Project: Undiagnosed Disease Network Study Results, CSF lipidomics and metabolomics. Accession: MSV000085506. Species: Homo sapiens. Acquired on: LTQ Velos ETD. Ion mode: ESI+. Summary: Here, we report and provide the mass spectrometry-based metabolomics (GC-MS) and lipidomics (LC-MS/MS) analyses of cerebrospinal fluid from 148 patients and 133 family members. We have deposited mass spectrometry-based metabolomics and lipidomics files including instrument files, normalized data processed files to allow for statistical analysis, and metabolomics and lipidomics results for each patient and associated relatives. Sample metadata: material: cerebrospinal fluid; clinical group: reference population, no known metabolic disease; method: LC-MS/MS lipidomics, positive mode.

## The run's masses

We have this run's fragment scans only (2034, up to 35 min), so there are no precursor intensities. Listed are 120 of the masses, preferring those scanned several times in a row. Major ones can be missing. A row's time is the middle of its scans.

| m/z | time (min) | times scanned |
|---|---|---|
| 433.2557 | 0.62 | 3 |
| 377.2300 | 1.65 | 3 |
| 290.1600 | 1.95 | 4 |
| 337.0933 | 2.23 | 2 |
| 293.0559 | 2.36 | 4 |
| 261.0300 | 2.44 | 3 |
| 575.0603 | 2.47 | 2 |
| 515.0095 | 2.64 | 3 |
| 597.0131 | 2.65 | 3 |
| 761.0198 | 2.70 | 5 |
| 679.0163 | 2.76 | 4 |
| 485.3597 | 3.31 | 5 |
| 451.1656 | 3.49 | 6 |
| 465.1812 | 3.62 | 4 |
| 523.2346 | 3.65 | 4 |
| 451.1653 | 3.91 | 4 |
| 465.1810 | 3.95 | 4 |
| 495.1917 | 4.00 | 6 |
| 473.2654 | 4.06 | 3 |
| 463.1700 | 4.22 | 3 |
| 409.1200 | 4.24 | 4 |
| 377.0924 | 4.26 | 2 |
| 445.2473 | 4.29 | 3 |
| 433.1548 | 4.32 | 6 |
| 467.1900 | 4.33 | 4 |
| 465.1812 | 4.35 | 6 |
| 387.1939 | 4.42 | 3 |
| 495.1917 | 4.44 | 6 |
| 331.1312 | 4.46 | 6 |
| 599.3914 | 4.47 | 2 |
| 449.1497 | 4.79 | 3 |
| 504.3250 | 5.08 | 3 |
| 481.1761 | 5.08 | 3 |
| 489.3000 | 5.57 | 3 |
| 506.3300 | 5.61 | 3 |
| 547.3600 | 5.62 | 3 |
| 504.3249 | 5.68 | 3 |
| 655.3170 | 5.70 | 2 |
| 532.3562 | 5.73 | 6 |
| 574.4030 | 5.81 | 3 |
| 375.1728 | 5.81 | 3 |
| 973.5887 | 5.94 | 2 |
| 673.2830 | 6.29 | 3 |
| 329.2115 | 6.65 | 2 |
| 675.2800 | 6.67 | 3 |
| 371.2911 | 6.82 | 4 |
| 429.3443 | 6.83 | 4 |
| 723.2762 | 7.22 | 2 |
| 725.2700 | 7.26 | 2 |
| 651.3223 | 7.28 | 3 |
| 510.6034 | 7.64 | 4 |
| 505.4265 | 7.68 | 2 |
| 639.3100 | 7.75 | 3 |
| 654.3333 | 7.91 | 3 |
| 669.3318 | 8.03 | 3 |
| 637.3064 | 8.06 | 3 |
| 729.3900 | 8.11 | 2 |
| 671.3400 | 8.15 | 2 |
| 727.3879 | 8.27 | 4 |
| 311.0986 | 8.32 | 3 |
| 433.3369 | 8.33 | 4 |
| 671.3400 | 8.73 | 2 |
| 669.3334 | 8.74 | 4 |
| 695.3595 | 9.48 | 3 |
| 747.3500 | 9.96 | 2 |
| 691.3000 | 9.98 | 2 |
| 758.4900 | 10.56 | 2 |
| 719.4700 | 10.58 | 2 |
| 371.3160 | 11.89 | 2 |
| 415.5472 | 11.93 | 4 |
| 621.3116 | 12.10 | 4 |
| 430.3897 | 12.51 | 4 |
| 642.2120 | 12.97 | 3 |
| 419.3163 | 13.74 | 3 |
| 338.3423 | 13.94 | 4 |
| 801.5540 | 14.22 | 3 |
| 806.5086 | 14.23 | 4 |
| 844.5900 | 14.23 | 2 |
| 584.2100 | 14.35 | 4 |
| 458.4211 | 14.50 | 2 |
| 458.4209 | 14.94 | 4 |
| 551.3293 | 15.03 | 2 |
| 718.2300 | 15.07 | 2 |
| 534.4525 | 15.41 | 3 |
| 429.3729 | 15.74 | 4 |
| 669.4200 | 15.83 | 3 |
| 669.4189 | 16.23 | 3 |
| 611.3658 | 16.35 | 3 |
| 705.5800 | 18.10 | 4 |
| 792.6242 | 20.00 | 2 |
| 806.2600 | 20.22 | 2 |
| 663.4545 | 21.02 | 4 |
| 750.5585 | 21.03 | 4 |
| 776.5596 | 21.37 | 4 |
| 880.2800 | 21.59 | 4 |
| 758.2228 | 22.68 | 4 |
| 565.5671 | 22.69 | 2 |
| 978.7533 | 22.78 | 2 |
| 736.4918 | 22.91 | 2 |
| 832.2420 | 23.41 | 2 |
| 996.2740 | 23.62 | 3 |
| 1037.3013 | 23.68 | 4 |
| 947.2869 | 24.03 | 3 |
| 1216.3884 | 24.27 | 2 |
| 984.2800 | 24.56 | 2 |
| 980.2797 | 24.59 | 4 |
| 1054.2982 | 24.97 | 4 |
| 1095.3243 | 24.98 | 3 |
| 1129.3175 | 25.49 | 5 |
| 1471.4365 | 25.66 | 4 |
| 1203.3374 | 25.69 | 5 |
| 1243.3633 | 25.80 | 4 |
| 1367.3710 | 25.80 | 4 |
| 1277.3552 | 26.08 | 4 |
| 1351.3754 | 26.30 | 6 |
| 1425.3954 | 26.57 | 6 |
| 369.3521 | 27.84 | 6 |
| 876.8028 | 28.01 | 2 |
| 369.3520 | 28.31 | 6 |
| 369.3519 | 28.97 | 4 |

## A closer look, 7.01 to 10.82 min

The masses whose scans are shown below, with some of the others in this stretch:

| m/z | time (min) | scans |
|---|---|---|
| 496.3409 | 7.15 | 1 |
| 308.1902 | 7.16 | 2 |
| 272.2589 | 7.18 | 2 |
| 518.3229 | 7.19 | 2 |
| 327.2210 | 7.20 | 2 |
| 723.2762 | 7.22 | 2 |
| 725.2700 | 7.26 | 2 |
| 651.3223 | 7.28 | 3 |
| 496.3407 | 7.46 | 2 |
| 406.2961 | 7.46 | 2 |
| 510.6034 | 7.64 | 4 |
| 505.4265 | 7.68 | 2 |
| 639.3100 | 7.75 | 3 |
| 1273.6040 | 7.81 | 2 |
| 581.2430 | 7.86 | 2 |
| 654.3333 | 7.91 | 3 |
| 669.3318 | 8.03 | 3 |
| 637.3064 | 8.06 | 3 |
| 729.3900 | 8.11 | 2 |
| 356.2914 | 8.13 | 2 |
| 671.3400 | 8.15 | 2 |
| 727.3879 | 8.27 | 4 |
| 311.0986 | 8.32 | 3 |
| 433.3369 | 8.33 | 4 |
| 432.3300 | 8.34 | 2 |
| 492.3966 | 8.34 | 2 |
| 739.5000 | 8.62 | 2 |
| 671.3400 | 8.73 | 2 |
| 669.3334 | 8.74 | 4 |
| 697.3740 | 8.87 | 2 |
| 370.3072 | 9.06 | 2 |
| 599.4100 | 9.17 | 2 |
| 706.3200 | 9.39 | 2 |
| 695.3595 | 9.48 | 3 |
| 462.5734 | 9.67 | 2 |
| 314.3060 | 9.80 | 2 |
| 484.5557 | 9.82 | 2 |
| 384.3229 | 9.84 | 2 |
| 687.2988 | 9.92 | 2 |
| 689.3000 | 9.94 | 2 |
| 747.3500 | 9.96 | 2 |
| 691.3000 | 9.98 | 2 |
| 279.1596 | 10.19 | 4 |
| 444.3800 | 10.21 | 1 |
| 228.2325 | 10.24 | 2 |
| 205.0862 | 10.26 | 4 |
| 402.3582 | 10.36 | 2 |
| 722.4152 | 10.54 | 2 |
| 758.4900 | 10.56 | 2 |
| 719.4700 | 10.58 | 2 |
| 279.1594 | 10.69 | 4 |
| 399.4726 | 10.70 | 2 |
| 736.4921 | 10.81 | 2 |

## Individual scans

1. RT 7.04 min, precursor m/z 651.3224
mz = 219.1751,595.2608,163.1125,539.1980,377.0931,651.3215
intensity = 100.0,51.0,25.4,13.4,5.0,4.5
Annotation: Neutral losses: C4H8 to 595.2608. Tentative formulas, best first: C30H51O15+ 0.87. Top candidate: [M+H]+ of C30H50O15. Under C30H51O15+: fragments: 595.2608 C26H43O15+, 539.1980 C22H35O15+, 377.0931 C11H21O14+, 219.1751 C15H23O+, 163.1125 C11H15O+. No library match.

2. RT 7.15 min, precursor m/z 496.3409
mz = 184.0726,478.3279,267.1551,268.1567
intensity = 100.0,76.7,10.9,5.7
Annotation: Best ion formula, uncertain: C24H51NO7P+. A better scan would help confirm this. Estimated probability 0.72.

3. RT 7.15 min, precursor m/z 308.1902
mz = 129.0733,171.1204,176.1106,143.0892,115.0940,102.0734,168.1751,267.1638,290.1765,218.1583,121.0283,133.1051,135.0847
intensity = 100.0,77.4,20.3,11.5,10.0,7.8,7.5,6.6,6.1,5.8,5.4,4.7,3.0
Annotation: Tentative formulas, best first: C14H30NO4S+ 0.62. Top candidate: [M+H]+ of C14H29NO4S. Under C14H30NO4S+: assigned product ions: 267.1638 C12H27O4S+, 218.1583 C11H24NOS+, 176.1106 C8H18NOS+, 171.1204 C10H19S+, 168.1751 C11H22N+, 143.0892 C8H15S+, 133.1051 C7H17S+, 129.0733 C7H13S+, 121.0283 C7H5O2+. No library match.

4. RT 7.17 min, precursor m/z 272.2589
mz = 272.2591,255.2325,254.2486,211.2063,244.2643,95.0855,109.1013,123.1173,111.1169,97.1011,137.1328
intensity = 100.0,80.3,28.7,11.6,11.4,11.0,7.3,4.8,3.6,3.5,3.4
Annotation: C16H34NO2+; most likely C16H33NO2 as [M+H]+. No structure assigned. Estimated probability 0.99. Likely class: Organonitrogen compounds.
Ranked candidates for C16H33NO2 [M+H]+:
- Myristoyl Ethanolamide, CCCCCCCCCCCCCC(=O)NCCO 0.17
- none of these 0.83
Annotated peaks:
- m/z 95.0855 C7H11+
- m/z 97.1011 C7H13+ loss of C9H21NO2
- m/z 109.1013 C8H13+
- m/z 111.1169 C8H15+ loss of C8H19NO2
- m/z 123.1173 C9H15+
- m/z 137.1328 C10H17+
- m/z 211.2063 C14H27O+ loss of C2H7NO
- m/z 244.2643 C15H34NO+ loss of CO
- m/z 254.2486 C16H32NO+ loss of H2O
- m/z 255.2325 C16H31O2+ loss of NH3
- m/z 272.2591 C16H34NO2+ precursor

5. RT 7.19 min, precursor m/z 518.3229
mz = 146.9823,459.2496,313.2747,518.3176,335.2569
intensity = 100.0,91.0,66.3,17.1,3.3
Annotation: A weak lead: LPC 16:0, C24H50NO7P, [M+Na]+. Estimated probability 0.64.
Annotated peaks:
- m/z 146.9823 C2H5NaO4P+
- m/z 313.2747 C19H37O3+
- m/z 459.2496 C21H41NaO7P+ loss of C3H9N
- m/z 518.3176 C24H50NNaO7P+ precursor

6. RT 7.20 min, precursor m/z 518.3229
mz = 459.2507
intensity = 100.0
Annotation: Best ion formula, uncertain: C24H50NNaO7P+. Estimated probability 0.81.
Annotated peaks:
- m/z 459.2507 C21H41NaO7P+ loss of C3H9N

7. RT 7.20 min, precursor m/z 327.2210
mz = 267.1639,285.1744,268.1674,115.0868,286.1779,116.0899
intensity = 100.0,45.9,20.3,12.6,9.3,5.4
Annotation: Neutral losses: C3H6 to 285.1744. By mass alone: 115.0868 C5H11N2O+. No formula scored well. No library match.

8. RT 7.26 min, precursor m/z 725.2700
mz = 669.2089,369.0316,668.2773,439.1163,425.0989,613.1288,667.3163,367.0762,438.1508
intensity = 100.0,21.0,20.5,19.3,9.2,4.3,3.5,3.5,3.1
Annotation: Neutral losses: C4H8 to 669.2089. Tentative formulas, best first: C38H42N2NaO11+ 0.11. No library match.

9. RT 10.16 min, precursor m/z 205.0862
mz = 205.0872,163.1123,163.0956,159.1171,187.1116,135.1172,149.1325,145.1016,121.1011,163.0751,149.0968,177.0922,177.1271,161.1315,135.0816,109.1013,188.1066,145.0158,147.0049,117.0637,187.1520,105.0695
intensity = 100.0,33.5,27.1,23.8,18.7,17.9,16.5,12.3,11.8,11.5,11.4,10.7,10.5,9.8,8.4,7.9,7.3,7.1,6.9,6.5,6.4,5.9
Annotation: Best ion formula, uncertain: C12H13O3+. A better scan would help confirm this.

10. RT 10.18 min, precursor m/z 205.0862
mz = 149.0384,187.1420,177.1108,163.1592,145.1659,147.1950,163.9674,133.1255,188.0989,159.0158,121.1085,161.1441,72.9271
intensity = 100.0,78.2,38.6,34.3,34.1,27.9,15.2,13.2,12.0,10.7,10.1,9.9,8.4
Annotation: Composition C12H13O3+; not identified further. Much of the strong signal is not assigned to this ion.

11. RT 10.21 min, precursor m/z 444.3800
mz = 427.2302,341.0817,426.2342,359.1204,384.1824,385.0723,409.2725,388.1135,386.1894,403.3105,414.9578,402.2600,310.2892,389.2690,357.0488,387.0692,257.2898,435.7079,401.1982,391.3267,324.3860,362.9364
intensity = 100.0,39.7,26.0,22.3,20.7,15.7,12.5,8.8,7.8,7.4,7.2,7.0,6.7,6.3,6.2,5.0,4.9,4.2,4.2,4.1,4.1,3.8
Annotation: Likely siloxane background ion. A better scan would help confirm this. Estimated probability 0.93.

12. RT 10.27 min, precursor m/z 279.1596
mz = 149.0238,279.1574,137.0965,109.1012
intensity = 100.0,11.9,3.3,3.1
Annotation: [M+H]+ of C16H22O4; a weak lead is Dibutyl phthalate, CCCCOC(=O)c1ccccc1C(=O)OCCCC or something close to it. Estimated probability 0.51. Likely class: Benzene and substituted derivatives.
Annotated peaks:
- m/z 149.0238 C8H5O3+ loss of C8H18O
- m/z 279.1574 C16H23O4+ precursor

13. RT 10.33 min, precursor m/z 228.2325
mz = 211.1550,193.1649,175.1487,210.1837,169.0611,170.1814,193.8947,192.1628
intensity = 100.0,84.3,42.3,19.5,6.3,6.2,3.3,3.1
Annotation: Best ion formula, uncertain: C14H30NO+. A better scan would help confirm this.

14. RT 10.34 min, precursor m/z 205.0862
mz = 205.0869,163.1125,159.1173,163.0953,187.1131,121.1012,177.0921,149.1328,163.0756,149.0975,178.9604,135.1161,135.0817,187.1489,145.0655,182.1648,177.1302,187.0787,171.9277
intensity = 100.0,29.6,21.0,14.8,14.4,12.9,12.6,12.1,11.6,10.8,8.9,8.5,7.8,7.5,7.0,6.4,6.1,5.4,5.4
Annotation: Best ion formula, uncertain: C12H13O3+. A better scan would help confirm this.

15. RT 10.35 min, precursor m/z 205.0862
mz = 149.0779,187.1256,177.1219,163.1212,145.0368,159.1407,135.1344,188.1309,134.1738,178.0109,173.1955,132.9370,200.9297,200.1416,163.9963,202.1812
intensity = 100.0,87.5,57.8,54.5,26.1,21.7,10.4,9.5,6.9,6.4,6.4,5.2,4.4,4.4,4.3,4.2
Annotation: Best ion formula, uncertain: C12H13O3+. A better scan would help confirm this. Much of the strong signal is not assigned to this ion.

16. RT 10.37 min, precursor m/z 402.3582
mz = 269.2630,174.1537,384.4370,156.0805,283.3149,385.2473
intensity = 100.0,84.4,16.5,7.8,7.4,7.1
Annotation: Composition C23H48NO4+; not identified further. A better scan would help confirm this.

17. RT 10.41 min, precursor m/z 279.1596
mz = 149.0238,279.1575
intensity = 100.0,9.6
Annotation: [M+H]+ of C16H22O4; a weak lead is Dibutyl phthalate, CCCCOC(=O)c1ccccc1C(=O)OCCCC or something close to it. Estimated probability 0.52. Likely class: Benzene and substituted derivatives.
Annotated peaks:
- m/z 149.0238 C8H5O3+ loss of C8H18O
- m/z 279.1575 C16H23O4+ precursor

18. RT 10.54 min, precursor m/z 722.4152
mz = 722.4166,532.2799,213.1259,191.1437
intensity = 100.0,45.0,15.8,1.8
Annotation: [M+Na]+ of C42H57N3O6; best candidate, uncertain: Antioxidant TH-1790, Cc1cc(C(C)(C)C)c(O)c(C)c1Cn1c(=O)n(Cc2c(C)cc(C(C)(C)C)c(O)c2C)c(=O)n(Cc2c(C)cc(C(C)(C)C)c(O)c2C)c1=O. Estimated probability 0.57. Likely class: Benzene and substituted derivatives.
Ranked candidates for C42H57N3O6 [M+Na]+:
- Antioxidant TH-1790, Cc1cc(C(C)(C)C)c(O)c(C)c1Cn1c(=O)n(Cc2c(C)cc(C(C)(C)C)c(O)c2C)c(=O)n(Cc2c(C)cc(C(C)(C)C)c(O)c2C)c1=O 0.57
- CCc1cc(Cn2c(=O)n(Cc3cc(CC)c(O)c(C(C)(C)C)c3)c(=O)n(Cc3cc(CC)c(O)c(C(C)(C)C)c3)c2=O)cc(C(C)(C)C)c1O 0.04
- CC(C)c1cc(Cn2c(=O)n(Cc3cc(C(C)C)c(O)c(C(C)C)c3)c(=O)n(Cc3cc(C(C)C)c(O)c(C(C)C)c3)c2=O)cc(C(C)C)c1O 0.04
- none of these 0.35
Annotated peaks:
- m/z 191.1437 C13H19O+
- m/z 213.1259 C13H18NaO+
- m/z 722.4166 C42H57N3NaO6+ precursor

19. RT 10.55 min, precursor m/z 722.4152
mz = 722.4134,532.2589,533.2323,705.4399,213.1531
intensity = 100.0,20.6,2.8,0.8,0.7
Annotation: [M+Na]+ of C42H57N3O6; best candidate, uncertain: Antioxidant TH-1790, Cc1cc(C(C)(C)C)c(O)c(C)c1Cn1c(=O)n(Cc2c(C)cc(C(C)(C)C)c(O)c2C)c(=O)n(Cc2c(C)cc(C(C)(C)C)c(O)c2C)c1=O. Estimated probability 0.53. Likely class: Benzene and substituted derivatives. A better scan would help confirm this.
Ranked candidates for C42H57N3O6 [M+Na]+:
- Antioxidant TH-1790, Cc1cc(C(C)(C)C)c(O)c(C)c1Cn1c(=O)n(Cc2c(C)cc(C(C)(C)C)c(O)c2C)c(=O)n(Cc2c(C)cc(C(C)(C)C)c(O)c2C)c1=O 0.53
- CCc1cc(Cn2c(=O)n(Cc3cc(CC)c(O)c(C(C)(C)C)c3)c(=O)n(Cc3cc(CC)c(O)c(C(C)(C)C)c3)c2=O)cc(C(C)(C)C)c1O 0.03
- CC(C)c1cc(Cn2c(=O)n(Cc3cc(C(C)C)c(O)c(C(C)C)c3)c(=O)n(Cc3cc(C(C)C)c(O)c(C(C)C)c3)c2=O)cc(C(C)C)c1O 0.03
- none of these 0.41
Annotated peaks:
- m/z 532.2589 C32H35N3NaO3+ loss of C10H22O3
- m/z 533.2323 C33H34NaO5+ loss of C9H23N3O
- m/z 722.4134 C42H57N3NaO6+ precursor

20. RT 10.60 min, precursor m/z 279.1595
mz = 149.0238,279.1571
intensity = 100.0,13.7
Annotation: [M+H]+ of C16H22O4; a weak lead is Dibutyl phthalate, CCCCOC(=O)c1ccccc1C(=O)OCCCC or something close to it. Estimated probability 0.52. Likely class: Benzene and substituted derivatives.
Annotated peaks:
- m/z 149.0238 C8H5O3+ loss of C8H18O
- m/z 279.1571 C16H23O4+ precursor

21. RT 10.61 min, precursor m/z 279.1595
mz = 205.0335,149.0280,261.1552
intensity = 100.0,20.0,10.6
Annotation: Best ion formula, uncertain: C16H23O4+. Much of the strong signal is not assigned to this ion.

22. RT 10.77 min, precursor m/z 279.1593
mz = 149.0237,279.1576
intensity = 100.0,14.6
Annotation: [M+H]+ of C16H22O4; a weak lead is Dibutyl phthalate, CCCCOC(=O)c1ccccc1C(=O)OCCCC or something close to it. Estimated probability 0.52. Likely class: Benzene and substituted derivatives.
Annotated peaks:
- m/z 149.0237 C8H5O3+ loss of C8H18O
- m/z 279.1576 C16H23O4+ precursor

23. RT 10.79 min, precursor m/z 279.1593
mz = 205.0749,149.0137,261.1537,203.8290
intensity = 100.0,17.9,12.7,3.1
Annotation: Composition C16H23O4+; not identified further. A better scan would help confirm this. Much of the strong signal is not assigned to this ion.

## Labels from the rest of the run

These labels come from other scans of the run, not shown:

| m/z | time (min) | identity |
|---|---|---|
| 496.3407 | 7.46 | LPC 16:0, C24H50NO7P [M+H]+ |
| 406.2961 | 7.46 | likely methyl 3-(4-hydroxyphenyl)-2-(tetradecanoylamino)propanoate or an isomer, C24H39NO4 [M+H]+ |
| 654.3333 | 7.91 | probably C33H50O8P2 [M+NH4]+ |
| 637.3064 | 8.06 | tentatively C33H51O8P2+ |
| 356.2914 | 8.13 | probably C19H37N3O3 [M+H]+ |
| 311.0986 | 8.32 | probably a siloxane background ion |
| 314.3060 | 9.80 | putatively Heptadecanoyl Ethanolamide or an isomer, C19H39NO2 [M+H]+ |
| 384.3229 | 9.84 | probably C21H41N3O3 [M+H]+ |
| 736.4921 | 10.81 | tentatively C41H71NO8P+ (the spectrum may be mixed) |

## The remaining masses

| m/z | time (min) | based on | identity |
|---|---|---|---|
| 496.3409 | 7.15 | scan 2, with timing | probably [M+H]+ of the molecule that gives 518.3229 (tentatively LPC 16:0) |
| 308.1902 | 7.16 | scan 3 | unknown |
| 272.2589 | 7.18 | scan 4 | probably C16H33NO2 [M+H]+ |
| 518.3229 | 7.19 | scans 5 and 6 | tentatively LPC 16:0, C24H50NO7P [M+Na]+ |
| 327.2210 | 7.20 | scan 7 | unknown |
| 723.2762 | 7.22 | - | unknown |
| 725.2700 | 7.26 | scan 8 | unknown |
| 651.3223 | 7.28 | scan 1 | unknown |
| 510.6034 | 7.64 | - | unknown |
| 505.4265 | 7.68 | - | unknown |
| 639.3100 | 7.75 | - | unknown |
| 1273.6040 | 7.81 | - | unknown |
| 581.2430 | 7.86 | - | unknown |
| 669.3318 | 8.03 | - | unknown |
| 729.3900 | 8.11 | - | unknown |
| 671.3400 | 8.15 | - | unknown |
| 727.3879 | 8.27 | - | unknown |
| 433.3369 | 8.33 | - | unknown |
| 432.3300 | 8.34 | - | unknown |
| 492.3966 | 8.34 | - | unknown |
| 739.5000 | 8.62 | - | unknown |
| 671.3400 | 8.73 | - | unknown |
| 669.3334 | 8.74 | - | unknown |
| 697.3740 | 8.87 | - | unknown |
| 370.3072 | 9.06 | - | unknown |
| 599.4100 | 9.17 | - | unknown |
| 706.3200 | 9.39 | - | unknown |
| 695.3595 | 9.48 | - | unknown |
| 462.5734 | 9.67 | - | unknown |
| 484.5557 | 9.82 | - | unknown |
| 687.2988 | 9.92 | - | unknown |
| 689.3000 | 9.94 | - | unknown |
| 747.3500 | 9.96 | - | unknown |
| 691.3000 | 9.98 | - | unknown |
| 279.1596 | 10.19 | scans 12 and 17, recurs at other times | tentatively Dibutyl phthalate or an isomer, C16H22O4 [M+H]+, usually a lab contaminant (perhaps background, or a peak's tail) |
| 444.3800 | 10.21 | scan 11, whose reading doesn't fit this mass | unknown |
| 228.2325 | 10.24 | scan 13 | tentatively C14H30NO+ |
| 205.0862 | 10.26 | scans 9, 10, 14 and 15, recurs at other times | tentatively C12H13O3+ (perhaps background, or a peak's tail) |
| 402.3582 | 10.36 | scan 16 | probably C23H48NO4+ |
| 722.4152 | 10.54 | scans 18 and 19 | tentatively Antioxidant TH-1790, C42H57N3O6 [M+Na]+, usually a lab contaminant |
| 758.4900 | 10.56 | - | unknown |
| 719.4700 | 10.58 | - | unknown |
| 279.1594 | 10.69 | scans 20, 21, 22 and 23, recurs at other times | tentatively Dibutyl phthalate or an isomer, C16H22O4 [M+H]+, usually a lab contaminant (perhaps background, or a peak's tail) |
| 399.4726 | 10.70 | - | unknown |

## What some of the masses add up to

- At 7.19 min, 2 masses probably come from one molecule, tentatively LPC 16:0 (C24H50NO7P): 518.3229 [M+Na]+ and 496.3409 [M+H]+.